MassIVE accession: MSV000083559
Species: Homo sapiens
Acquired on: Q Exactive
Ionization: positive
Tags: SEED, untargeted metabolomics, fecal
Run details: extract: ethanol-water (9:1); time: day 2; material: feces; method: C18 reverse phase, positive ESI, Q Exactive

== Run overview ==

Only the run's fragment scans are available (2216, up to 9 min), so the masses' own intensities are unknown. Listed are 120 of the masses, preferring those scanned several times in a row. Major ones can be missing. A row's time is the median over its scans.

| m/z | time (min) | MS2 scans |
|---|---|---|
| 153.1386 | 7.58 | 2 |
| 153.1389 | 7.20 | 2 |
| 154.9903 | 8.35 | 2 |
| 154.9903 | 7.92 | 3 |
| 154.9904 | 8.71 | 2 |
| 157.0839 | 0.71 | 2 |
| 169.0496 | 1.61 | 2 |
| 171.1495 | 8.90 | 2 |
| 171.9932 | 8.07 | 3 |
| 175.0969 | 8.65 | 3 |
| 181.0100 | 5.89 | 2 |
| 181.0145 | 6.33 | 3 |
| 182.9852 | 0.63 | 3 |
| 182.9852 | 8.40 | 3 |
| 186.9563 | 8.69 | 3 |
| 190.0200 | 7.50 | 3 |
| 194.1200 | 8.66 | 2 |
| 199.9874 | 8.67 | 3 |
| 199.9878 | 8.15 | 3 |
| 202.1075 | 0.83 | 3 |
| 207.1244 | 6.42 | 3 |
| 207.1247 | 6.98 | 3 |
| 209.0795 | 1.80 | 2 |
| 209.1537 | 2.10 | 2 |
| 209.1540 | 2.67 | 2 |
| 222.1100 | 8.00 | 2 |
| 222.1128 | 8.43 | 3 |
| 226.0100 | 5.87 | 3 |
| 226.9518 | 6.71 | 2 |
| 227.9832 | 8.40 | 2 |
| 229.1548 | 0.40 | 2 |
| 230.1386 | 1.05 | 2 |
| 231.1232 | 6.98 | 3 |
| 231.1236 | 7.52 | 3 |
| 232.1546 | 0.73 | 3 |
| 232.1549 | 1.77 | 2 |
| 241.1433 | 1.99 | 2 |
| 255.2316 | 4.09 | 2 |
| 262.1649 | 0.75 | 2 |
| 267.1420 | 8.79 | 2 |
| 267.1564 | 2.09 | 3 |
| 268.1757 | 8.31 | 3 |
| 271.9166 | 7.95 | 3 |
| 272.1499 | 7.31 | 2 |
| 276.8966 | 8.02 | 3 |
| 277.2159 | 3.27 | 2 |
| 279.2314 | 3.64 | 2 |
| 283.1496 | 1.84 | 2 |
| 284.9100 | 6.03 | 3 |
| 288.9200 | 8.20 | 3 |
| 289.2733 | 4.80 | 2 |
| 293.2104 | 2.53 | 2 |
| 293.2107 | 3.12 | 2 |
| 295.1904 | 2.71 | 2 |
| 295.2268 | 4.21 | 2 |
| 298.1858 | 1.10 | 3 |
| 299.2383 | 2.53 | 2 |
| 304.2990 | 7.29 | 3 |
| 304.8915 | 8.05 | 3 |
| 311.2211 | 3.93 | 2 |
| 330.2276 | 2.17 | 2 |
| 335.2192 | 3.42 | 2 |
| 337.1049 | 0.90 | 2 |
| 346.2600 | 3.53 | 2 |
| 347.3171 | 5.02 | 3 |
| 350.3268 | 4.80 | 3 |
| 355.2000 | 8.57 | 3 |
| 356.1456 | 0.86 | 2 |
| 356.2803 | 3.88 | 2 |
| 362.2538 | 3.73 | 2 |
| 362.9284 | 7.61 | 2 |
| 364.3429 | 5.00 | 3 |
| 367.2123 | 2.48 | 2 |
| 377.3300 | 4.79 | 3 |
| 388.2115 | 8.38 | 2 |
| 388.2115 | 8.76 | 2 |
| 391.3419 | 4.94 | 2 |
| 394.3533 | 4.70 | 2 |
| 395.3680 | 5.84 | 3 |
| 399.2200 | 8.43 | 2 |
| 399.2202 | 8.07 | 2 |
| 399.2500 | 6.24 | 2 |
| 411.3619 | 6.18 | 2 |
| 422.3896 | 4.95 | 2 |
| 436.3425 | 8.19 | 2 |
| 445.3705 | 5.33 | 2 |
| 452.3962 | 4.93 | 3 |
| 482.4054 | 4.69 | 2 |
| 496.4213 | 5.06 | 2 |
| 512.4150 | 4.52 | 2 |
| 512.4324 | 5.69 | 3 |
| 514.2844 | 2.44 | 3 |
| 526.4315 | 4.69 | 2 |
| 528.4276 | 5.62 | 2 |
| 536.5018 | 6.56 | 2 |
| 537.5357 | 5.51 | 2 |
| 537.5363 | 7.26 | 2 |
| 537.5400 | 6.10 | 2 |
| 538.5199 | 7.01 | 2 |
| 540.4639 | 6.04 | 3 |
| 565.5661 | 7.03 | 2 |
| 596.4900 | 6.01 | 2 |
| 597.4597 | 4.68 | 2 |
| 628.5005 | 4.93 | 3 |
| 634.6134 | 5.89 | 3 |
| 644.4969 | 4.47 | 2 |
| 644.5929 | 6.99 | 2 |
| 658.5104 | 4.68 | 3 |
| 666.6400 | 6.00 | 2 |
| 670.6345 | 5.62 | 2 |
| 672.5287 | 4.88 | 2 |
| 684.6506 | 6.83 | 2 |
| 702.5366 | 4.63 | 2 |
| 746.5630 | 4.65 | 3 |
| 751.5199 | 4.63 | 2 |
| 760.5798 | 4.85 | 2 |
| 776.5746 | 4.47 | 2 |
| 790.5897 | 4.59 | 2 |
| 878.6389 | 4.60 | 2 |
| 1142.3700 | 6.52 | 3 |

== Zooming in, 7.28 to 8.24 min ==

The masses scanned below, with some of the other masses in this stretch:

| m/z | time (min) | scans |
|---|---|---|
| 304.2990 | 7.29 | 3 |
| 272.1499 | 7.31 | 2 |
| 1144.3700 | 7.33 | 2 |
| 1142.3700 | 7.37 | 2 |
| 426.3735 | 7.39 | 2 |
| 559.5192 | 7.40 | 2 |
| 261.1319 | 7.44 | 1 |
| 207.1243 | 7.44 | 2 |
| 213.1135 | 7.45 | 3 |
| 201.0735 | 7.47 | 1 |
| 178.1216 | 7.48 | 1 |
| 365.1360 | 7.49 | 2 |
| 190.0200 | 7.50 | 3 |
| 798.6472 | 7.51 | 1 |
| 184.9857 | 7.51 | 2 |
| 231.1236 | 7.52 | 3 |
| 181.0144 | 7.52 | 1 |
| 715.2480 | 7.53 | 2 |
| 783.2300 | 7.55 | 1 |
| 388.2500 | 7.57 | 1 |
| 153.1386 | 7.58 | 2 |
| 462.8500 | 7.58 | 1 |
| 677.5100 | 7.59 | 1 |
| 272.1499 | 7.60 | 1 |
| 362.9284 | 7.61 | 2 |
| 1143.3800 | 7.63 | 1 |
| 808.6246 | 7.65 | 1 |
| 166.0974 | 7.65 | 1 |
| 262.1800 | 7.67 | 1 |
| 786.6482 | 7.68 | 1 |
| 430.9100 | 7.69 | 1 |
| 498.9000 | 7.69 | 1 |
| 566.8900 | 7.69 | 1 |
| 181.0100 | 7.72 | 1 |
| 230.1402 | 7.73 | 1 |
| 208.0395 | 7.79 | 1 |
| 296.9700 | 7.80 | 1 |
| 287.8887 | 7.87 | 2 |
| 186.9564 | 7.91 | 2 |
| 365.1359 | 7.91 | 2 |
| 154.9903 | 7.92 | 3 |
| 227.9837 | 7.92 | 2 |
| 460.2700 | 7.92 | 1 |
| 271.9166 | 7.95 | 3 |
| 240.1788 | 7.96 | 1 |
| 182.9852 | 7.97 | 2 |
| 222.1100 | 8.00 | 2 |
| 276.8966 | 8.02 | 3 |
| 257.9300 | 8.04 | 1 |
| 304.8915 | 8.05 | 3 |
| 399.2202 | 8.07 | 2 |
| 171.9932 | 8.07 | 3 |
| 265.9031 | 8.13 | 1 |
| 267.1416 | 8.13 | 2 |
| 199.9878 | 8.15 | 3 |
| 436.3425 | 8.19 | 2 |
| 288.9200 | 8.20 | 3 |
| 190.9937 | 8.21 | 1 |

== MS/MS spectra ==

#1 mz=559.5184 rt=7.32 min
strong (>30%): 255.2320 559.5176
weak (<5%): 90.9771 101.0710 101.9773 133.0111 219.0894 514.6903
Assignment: [M+Na]+ of C34H68N2O2; a weak lead is N-[2-(hexadecanoylamino)ethyl]hexadecanamide, CCCCCCCCCCCCCCCC(=O)NCCNC(=O)CCCCCCCCCCCCCCC or something close to it. (p = 0.62). Likely class: Fatty Acyls. This ion alone may not settle the call.
Annotated peaks:
m/z 559.5176 C34H68N2NaO2+ precursor
m/z 255.2320 C16H31O2+
m/z 101.0710 C4H9N2O+

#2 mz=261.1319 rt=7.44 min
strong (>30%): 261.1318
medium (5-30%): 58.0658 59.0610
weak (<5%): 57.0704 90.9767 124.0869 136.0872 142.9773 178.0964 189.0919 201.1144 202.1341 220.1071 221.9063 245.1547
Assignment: Tentative composition C10H22NaO6+. This ion alone may not settle the call.

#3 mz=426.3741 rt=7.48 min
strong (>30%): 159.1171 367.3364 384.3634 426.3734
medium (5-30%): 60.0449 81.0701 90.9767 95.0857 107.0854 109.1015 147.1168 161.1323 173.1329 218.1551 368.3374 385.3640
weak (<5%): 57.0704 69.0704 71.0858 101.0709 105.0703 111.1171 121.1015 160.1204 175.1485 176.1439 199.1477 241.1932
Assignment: Tentative composition C29H48NO+. A better scan would help confirm this. (p = 0.74).
Annotated peaks:
m/z 426.3734 C29H48NO+ precursor
m/z 384.3634 C27H46N+
m/z 367.3364 C27H43+
m/z 218.1551 C14H20NO+
m/z 199.1477 C15H19+
m/z 176.1439 C12H18N+
m/z 175.1485 C13H19+
m/z 173.1329 C13H17+
m/z 161.1323 C12H17+
m/z 159.1171 C12H15+
m/z 147.1168 C11H15+
m/z 121.1015 C9H13+
m/z 111.1171 C8H15+
m/z 109.1015 C8H13+
m/z 107.0854 C8H11+
m/z 105.0703 C8H9+
m/z 95.0857 C7H11+
m/z 81.0701 C6H9+
m/z 71.0858 C5H11+
m/z 69.0704 C5H9+
m/z 60.0449 C2H6NO+
m/z 57.0704 C4H9+

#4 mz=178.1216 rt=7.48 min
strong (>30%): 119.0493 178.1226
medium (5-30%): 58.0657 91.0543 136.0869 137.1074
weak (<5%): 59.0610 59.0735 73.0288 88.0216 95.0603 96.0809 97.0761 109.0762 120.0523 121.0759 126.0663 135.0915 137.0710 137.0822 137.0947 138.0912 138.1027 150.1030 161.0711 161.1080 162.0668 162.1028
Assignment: Likely formula C11H16NO ([M]+, ion C11H16NO+). A better scan would help confirm this. (p = 0.72).
Annotated peaks:
m/z 178.1226 C11H16NO+ precursor
m/z 138.0912 C8H12NO+
m/z 119.0493 C8H7O+
m/z 96.0809 C6H10N+
m/z 91.0543 C7H7+
m/z 58.0657 C3H8N+
Possible structures for C11H16NO [M]+ (probability):
trimethyl(phenacyl)azanium, C[N+](C)(C)CC(=O)c1ccccc1 0.26
(3-formylphenyl)methyl-trimethylazanium, C[N+](C)(C)Cc1cccc(C=O)c1 0.03
(2-formylphenyl)methyl-trimethylazanium, C[N+](C)(C)Cc1ccccc1C=O 0.03
other 0.68

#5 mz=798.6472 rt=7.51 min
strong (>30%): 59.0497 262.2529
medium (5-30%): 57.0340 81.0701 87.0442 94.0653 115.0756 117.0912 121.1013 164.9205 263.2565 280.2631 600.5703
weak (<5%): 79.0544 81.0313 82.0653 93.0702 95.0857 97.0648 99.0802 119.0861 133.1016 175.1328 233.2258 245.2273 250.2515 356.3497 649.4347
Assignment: A weak lead: HexCer 40:2;O3, C46H87NO9, [M+H]+. (p = 0.59).
Annotated peaks:
m/z 600.5703 C40H74NO2+
m/z 280.2631 C18H34NO+
m/z 262.2529 C18H32N+
m/z 121.1013 C9H13+
m/z 117.0912 C6H13O2+
m/z 115.0756 C6H11O2+
m/z 95.0857 C7H11+
m/z 94.0653 C6H8N+
m/z 87.0442 C4H7O2+
m/z 81.0701 C6H9+
m/z 59.0497 C3H7O+
m/z 57.0340 C3H5O+

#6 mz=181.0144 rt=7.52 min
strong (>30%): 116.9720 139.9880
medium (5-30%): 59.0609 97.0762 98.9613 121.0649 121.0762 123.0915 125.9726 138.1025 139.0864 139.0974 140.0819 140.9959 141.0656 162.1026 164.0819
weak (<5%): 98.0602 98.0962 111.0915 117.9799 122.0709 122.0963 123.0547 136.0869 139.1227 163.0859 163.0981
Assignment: Likely nickel adduct ion: NiC6H9N3+. (p = 0.54)

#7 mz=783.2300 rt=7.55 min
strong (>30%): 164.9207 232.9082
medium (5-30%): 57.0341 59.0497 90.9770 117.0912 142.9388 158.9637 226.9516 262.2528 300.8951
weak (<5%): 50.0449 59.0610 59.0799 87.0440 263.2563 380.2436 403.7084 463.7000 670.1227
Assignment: Low-mass fragments fit 59.0497 C3H7O+, 57.0341 C3H5O+.

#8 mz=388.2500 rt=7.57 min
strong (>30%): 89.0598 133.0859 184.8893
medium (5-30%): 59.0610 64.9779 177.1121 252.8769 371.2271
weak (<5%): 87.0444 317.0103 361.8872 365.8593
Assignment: Low-mass fragments fit 89.0598 C4H9O2+, 59.0610 C2H7N2+.

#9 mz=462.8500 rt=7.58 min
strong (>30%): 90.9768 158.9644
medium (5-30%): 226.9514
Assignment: Likely salt cluster ion: C4H8O10Cl2Na6K+. (p = 0.87)

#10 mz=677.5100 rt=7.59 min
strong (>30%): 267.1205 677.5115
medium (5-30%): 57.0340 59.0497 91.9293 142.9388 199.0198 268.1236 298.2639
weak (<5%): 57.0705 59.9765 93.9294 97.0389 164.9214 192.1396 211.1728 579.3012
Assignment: Low-mass fragments fit 59.0497 C3H7O+, 57.0340 C3H5O+.

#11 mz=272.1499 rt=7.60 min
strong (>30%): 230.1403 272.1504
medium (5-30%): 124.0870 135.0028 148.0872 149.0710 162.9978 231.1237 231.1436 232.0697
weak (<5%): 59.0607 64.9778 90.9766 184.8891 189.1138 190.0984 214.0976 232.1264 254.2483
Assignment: Tentative composition C14H18N5O+. This ion alone may not settle the call. (p = 0.81).
Annotated peaks:
m/z 272.1504 C14H18N5O+ precursor
m/z 231.1237 C12H15N4O+
m/z 230.1403 C12H16N5+
m/z 149.0710 C8H9N2O+
m/z 148.0872 C8H10N3+
m/z 124.0870 C6H10N3+

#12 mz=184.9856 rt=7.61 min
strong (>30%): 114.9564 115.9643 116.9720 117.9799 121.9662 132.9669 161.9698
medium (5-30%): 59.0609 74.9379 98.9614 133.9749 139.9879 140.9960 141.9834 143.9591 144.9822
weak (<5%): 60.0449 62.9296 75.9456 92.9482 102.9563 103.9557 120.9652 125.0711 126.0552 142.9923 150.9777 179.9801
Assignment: Reads as inorganic or metal-containing ion. (p = 0.80)

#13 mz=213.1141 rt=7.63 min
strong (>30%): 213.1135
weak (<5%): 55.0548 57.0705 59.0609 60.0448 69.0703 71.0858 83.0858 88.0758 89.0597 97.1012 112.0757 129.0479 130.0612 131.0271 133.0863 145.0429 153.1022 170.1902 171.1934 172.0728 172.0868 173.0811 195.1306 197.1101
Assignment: Tentative composition C12H13N4+. This ion alone may not settle the call.

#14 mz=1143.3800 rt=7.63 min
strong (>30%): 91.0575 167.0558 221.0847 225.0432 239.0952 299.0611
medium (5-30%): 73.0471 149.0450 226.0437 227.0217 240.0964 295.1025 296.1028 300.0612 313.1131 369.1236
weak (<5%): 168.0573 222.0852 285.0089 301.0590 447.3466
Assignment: Reads as siloxane background ion. (p = 0.95)

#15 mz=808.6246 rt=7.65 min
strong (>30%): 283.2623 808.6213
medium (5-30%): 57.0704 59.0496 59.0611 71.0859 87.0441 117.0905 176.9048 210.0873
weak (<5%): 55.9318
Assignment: A weak lead: HexCer 39:1;O3, C45H87NO9, [M+Na]+. This ion alone may not settle the call. (p = 0.61).
Annotated peaks:
m/z 808.6213 C45H87NNaO9+ precursor
m/z 283.2623 C18H35O2+
m/z 117.0905 C6H13O2+
m/z 87.0441 C4H7O2+
m/z 71.0859 C5H11+
m/z 59.0496 C3H7O+
m/z 57.0704 C4H9+

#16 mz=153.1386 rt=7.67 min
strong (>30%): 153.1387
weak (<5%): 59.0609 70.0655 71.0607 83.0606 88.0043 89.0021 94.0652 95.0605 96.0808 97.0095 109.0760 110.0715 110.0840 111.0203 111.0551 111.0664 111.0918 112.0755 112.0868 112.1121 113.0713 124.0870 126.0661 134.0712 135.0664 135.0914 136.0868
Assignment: Tentative composition C9H17N2+. A better scan would help confirm this.

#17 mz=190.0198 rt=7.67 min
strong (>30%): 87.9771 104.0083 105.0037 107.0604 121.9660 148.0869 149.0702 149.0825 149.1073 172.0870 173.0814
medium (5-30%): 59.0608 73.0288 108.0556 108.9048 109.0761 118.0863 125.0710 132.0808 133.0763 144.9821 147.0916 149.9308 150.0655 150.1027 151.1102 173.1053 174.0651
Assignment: No confident match or formula.

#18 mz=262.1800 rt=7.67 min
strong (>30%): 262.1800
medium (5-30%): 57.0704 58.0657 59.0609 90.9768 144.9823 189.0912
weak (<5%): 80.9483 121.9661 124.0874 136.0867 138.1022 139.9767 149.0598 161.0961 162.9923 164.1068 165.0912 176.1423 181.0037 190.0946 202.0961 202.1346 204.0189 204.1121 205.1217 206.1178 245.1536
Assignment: Likely formula C16H23NO2 ([M+H]+, ion C16H24NO2+). (p = 0.87).
Annotated peaks:
m/z 262.1800 C16H24NO2+ precursor
m/z 245.1536 C16H21O2+
m/z 205.1217 C13H17O2+
m/z 189.0912 C12H13O2+
m/z 164.1068 C10H14NO+
m/z 149.0598 C9H9O2+
m/z 58.0657 C3H8N+
m/z 57.0704 C4H9+
Possible structures for C16H25NO3 [M+H-H2O]+ (probability):
Axomadol, COc1cccc(C2(O)CC(O)CCC2CN(C)C)c1 0.15
other 0.85

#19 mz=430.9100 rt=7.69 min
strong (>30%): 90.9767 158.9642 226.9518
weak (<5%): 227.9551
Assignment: Reads as salt cluster ion. (p = 0.80)

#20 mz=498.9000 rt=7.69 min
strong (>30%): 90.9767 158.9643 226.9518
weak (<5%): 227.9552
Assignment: Reads as salt cluster ion. (p = 0.96)

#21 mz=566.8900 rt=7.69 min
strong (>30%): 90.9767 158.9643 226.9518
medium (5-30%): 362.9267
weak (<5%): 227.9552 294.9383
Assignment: Reads as salt cluster ion. (p = 0.80)

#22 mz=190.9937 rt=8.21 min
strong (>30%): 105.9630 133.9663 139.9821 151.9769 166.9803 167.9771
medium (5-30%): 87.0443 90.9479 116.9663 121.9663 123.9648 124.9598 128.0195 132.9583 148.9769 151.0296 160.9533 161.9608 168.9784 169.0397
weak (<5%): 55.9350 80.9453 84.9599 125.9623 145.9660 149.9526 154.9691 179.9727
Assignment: Reads as inorganic or metal-containing ion. (p = 0.65)

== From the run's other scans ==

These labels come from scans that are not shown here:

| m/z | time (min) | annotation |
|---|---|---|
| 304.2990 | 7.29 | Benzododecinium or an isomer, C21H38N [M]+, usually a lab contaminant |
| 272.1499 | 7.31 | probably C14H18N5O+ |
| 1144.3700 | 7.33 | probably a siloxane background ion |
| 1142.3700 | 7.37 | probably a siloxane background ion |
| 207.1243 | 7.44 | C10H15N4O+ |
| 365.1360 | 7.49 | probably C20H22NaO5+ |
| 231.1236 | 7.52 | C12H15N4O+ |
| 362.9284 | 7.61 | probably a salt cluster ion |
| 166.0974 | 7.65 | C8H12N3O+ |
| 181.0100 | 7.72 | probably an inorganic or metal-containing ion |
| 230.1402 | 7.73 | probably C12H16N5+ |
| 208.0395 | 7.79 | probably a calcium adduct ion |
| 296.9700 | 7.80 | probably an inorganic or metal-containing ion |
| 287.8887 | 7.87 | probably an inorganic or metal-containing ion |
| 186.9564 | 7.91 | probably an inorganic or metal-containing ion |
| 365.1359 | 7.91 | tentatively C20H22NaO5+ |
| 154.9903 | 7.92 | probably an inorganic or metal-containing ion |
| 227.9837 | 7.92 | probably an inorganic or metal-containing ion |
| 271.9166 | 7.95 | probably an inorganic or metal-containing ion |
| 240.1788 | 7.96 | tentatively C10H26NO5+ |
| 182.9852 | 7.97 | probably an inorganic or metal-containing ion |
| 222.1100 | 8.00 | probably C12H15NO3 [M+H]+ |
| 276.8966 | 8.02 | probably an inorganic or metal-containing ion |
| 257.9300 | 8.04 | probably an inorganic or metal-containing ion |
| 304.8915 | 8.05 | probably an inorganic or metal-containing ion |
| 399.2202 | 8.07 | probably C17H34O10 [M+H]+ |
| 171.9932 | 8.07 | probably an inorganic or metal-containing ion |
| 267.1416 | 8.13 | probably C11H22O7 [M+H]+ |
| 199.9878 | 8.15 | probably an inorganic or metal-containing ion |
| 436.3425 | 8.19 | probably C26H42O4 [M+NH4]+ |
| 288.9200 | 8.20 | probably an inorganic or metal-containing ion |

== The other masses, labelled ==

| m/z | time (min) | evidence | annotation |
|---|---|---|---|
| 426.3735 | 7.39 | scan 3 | tentatively C29H48NO+ |
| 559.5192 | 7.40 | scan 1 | tentatively N-[2-(hexadecanoylamino)ethyl]hexadecanamide or an isomer, C34H68N2O2 [M+Na]+, usually a lab contaminant |
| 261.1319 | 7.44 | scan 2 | tentatively C10H22NaO6+ |
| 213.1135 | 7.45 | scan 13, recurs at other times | tentatively C12H13N4+ (perhaps background, or a peak's tail) |
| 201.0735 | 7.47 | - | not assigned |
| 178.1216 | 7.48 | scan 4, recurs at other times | probably C11H16NO [M]+ (perhaps background, or a peak's tail) |
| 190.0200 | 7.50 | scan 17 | not assigned |
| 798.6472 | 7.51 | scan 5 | tentatively HexCer 40:2;O3, C46H87NO9 [M+H]+ |
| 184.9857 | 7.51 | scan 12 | probably an inorganic or metal-containing ion |
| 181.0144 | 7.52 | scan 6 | probably a nickel adduct ion |
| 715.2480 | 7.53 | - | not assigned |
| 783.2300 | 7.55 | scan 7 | not assigned |
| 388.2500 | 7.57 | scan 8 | not assigned |
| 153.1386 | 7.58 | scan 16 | tentatively C9H17N2+ |
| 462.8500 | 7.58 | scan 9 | probably a salt cluster ion |
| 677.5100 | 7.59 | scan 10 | not assigned |
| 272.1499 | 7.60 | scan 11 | tentatively C14H18N5O+ |
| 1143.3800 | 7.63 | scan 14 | probably a siloxane background ion |
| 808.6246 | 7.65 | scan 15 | tentatively HexCer 39:1;O3, C45H87NO9 [M+Na]+ |
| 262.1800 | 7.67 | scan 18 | probably C16H23NO2 [M+H]+ |
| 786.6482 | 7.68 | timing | probably [M+H]+ of the molecule that gives 808.6246 (tentatively HexCer 39:1;O3) |
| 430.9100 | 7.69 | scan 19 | probably a salt cluster ion |
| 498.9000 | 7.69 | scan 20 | probably a salt cluster ion |
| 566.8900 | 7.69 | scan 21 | probably a salt cluster ion |
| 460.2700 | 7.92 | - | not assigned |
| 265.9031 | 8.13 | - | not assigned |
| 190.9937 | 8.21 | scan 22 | probably an inorganic or metal-containing ion |

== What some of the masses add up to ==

- At 7.65 min, 2 masses probably come from one molecule, tentatively HexCer 39:1;O3 (C45H87NO9): 808.6246 [M+Na]+ and 786.6482 [M+H]+.